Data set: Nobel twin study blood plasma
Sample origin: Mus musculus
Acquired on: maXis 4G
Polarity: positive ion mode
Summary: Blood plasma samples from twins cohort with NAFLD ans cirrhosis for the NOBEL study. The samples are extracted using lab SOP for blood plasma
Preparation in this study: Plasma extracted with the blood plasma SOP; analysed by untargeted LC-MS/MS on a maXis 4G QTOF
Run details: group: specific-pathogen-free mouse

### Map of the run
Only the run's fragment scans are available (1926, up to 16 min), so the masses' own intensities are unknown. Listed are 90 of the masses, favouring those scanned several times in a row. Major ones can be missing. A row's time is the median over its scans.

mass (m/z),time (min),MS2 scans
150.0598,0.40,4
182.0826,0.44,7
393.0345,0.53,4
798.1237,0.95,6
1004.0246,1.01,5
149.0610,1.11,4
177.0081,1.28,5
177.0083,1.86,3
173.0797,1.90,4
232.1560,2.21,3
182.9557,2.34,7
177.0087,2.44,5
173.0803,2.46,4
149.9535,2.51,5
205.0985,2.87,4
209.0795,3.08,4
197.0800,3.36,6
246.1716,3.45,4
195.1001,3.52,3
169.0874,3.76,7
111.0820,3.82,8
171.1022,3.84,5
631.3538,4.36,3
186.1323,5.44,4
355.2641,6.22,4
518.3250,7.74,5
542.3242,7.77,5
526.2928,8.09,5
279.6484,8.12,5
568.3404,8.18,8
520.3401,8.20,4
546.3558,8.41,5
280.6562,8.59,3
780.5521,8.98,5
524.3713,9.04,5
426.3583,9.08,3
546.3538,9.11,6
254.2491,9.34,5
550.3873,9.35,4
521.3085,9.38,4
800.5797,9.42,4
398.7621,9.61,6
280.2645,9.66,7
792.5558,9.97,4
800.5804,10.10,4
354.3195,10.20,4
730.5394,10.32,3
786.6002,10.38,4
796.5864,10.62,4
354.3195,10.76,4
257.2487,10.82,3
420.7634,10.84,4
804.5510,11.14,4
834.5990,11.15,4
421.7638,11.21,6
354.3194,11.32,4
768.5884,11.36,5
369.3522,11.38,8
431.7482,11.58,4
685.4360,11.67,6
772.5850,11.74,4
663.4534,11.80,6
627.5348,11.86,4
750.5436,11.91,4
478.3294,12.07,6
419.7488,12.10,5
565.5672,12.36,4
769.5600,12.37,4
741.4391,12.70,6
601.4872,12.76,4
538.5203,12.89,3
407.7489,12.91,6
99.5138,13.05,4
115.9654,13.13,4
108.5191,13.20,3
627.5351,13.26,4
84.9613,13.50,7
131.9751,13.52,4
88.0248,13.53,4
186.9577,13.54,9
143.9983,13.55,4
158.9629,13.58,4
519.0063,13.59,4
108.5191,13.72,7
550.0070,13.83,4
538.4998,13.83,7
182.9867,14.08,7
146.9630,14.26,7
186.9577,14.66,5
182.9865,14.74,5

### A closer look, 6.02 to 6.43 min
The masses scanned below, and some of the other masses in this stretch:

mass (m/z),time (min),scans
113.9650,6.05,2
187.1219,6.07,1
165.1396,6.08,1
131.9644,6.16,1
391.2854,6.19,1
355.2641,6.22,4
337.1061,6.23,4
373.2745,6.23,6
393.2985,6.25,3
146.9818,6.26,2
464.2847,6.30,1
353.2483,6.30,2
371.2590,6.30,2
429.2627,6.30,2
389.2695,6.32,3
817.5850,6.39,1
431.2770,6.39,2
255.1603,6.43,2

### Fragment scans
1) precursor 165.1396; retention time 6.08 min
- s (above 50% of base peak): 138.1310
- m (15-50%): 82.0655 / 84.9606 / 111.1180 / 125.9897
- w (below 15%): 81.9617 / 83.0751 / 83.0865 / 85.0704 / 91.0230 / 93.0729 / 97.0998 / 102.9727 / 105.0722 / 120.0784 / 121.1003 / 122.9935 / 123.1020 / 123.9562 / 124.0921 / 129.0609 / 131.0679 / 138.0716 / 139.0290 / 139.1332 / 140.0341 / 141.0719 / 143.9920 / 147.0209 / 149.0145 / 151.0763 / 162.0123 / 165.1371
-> Composition C10H17N2+; not identified further. This scan alone may not settle the call. Some main peaks are unassigned, so the spectrum may be mixed.

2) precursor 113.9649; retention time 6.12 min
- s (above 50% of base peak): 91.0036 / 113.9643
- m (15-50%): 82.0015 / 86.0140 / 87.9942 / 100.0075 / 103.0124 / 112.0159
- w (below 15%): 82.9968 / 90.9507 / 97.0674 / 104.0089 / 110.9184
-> Reads as iron adduct ion (FeC2H4NO+). This scan alone may not settle the call.

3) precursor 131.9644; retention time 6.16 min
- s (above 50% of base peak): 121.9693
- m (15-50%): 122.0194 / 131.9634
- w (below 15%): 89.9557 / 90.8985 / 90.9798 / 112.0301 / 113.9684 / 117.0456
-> Likely inorganic or metal-containing ion.

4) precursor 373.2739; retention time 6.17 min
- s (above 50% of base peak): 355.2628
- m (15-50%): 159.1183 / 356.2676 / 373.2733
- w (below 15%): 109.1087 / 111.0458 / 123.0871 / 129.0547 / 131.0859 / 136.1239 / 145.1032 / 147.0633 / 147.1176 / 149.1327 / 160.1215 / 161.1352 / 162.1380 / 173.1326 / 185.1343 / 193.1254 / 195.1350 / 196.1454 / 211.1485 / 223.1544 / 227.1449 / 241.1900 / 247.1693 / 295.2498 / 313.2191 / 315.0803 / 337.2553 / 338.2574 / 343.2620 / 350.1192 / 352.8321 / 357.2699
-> Composition C24H37O3+; not identified further.

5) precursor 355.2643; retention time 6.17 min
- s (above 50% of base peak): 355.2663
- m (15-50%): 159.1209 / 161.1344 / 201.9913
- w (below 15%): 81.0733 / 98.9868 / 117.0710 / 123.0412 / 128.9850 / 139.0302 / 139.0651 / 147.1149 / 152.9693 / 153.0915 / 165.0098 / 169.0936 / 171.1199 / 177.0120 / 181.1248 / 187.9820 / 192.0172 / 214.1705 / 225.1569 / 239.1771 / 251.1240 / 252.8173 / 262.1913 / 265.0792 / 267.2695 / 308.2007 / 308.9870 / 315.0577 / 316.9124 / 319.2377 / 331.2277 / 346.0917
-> Best ion formula, uncertain: C24H35O2+.

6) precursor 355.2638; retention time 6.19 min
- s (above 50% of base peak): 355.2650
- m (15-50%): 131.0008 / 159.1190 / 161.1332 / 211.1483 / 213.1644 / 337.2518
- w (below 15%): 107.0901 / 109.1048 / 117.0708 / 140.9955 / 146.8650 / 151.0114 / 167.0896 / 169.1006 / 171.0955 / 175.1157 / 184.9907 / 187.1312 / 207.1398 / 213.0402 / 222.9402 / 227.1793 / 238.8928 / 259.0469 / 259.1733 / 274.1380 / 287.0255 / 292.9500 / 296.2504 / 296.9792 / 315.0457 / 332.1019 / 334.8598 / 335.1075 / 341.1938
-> Best ion formula, uncertain: C24H35O2+.

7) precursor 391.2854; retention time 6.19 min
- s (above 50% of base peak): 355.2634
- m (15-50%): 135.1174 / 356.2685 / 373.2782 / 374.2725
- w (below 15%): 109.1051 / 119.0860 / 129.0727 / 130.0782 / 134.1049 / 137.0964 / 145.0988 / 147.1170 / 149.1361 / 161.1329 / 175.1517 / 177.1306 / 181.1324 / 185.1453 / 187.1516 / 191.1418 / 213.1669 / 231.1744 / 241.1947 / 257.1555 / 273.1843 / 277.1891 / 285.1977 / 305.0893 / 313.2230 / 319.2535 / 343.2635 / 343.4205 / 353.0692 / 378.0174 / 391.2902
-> Composition C24H39O4+; not identified further.

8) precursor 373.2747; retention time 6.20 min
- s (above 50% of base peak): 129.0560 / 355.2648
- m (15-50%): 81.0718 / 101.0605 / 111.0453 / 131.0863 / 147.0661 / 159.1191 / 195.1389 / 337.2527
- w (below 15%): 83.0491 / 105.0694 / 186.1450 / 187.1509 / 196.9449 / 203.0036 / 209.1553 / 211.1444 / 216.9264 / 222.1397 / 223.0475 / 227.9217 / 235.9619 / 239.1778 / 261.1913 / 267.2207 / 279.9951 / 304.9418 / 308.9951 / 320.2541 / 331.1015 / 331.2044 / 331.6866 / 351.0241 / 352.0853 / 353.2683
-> Best ion formula, uncertain: C24H37O3+.
Peak formulas, by exact mass:
- 83.0491 C5H7O+
- 101.0605 C5H9O2+
- 111.0453 C6H7O2+
- 129.0560 C6H9O3+
- 131.0863 C10H11+
- 159.1191 C12H15+
- 195.1389 C12H19O2+
- 209.1553 C13H21O2+
- 320.2541 C24H32+•
- 355.2648 C24H35O2+ (H2O lost)

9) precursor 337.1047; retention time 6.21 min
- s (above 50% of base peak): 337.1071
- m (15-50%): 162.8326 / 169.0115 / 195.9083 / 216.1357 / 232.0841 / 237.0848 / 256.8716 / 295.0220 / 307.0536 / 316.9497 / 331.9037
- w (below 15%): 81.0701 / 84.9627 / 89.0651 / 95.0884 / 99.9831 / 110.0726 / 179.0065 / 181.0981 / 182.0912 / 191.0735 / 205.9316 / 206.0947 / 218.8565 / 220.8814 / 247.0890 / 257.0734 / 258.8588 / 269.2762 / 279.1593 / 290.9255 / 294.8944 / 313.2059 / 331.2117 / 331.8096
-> Best ion formula, uncertain: C18H18NaO5+. Some main peaks are unassigned, so the spectrum may be mixed.

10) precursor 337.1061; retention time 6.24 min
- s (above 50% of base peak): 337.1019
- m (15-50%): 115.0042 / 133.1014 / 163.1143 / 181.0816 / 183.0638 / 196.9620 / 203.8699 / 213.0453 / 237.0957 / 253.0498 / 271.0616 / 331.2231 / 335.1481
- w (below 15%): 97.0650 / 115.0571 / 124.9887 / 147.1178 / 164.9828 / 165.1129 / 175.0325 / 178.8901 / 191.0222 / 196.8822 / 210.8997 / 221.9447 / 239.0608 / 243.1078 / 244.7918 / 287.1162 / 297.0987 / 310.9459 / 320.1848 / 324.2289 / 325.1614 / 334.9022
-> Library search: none. Formula: undetermined.

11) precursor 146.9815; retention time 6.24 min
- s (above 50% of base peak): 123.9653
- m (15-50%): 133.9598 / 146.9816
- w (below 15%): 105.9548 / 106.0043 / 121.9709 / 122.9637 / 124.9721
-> Likely inorganic or metal-containing ion.

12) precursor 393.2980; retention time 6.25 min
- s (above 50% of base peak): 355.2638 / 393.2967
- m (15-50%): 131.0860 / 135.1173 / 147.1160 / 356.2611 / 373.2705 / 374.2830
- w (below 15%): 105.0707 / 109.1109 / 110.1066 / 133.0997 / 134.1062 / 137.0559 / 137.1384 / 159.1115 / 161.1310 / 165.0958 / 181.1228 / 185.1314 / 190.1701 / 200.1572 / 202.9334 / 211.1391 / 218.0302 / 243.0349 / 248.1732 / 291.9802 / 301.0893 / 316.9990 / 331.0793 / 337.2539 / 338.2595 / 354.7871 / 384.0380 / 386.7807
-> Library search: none. Formula: undetermined.

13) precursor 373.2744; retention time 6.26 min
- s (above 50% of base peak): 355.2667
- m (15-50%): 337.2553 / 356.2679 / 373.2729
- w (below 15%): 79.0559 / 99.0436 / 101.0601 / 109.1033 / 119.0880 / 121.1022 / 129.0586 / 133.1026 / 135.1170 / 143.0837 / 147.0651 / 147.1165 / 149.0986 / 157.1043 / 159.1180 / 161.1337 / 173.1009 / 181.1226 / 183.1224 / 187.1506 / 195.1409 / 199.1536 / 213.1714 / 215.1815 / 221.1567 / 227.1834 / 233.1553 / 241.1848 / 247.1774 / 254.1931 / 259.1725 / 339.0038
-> Composition C24H37O3+; not identified further. Likely class: Steroids and steroid derivatives.
Peak formulas, by exact mass:
- 79.0559 C6H7+
- 101.0601 C5H9O2+
- 121.1022 C9H13+
- 133.1026 C10H13+
- 135.1170 C10H15+
- 159.1180 C12H15+
- 161.1337 C12H17+
- 181.1226 C11H17O2+
- 187.1506 C14H19+
- 215.1815 C16H23+
- 221.1567 C14H21O2+
- 233.1553 C15H21O2+
- 337.2553 C24H33O+ (2 H2O lost)
- 355.2667 C24H35O2+ (H2O lost)
- 373.2729 C24H37O3+ precursor

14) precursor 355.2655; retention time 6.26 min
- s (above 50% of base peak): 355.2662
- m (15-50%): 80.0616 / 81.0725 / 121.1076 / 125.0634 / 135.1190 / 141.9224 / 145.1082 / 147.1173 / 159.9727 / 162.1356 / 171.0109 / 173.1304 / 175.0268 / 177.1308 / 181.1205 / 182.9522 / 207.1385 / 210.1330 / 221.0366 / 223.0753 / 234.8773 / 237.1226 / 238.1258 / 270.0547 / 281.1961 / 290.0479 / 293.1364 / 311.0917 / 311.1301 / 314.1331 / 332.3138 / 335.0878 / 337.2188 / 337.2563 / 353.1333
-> Best ion formula, uncertain: C24H35O2+. This scan alone may not settle the call. Some main peaks are unassigned, so the spectrum may be mixed.

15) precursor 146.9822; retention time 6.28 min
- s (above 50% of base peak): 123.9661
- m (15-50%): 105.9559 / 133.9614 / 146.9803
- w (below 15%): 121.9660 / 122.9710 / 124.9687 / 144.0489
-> Likely inorganic or metal-containing ion.

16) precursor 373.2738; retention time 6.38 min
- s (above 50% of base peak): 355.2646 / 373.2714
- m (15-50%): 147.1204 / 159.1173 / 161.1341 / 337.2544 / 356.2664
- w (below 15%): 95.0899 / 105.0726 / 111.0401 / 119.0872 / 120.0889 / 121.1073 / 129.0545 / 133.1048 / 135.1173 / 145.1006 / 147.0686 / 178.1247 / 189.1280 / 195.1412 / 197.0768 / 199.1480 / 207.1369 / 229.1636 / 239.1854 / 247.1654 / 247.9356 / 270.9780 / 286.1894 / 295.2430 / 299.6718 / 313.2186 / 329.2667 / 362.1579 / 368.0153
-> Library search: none. Formula: undetermined. Precursor loses H2O to 355.2646, 2 H2O to 337.2544.

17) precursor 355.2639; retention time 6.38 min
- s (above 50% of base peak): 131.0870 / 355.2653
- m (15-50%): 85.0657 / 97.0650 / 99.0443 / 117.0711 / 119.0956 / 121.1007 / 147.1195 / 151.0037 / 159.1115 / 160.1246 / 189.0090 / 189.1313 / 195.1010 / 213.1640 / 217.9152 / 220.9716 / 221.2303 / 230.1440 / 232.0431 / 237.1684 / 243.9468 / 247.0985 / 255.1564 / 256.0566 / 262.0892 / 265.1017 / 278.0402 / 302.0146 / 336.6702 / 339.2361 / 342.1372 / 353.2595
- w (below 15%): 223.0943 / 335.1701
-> Best ion formula, uncertain: C24H35O2+. Some main peaks are unassigned, so the spectrum may be mixed.

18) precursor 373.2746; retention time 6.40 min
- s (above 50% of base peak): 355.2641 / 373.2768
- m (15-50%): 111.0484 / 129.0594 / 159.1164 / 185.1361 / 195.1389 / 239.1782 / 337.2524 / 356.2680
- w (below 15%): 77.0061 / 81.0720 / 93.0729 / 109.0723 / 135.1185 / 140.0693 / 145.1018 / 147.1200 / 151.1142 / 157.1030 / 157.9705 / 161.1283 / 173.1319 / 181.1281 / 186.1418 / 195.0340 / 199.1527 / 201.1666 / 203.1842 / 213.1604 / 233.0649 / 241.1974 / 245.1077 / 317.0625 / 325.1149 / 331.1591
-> Composition C24H37O3+; not identified further.

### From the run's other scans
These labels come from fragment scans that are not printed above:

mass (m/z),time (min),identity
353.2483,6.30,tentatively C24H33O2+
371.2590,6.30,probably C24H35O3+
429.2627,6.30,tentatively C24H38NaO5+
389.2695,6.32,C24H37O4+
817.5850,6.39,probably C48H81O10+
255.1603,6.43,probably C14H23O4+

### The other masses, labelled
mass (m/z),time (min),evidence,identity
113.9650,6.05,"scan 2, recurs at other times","probably an iron adduct ion (perhaps background, or a peak's tail)"
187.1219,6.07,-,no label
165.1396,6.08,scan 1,probably C10H17N2+ (the spectrum may be mixed)
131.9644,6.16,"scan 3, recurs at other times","probably an inorganic or metal-containing ion (perhaps background, or a peak's tail)"
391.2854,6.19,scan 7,probably C24H39O4+
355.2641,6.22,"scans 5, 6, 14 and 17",tentatively C24H35O2+
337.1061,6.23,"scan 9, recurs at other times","tentatively C18H18NaO5+ (the spectrum may be mixed) (perhaps background, or a peak's tail)"
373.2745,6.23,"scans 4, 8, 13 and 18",probably C24H37O3+
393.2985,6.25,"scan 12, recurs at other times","no label (perhaps background, or a peak's tail)"
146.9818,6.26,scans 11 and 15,probably an inorganic or metal-containing ion
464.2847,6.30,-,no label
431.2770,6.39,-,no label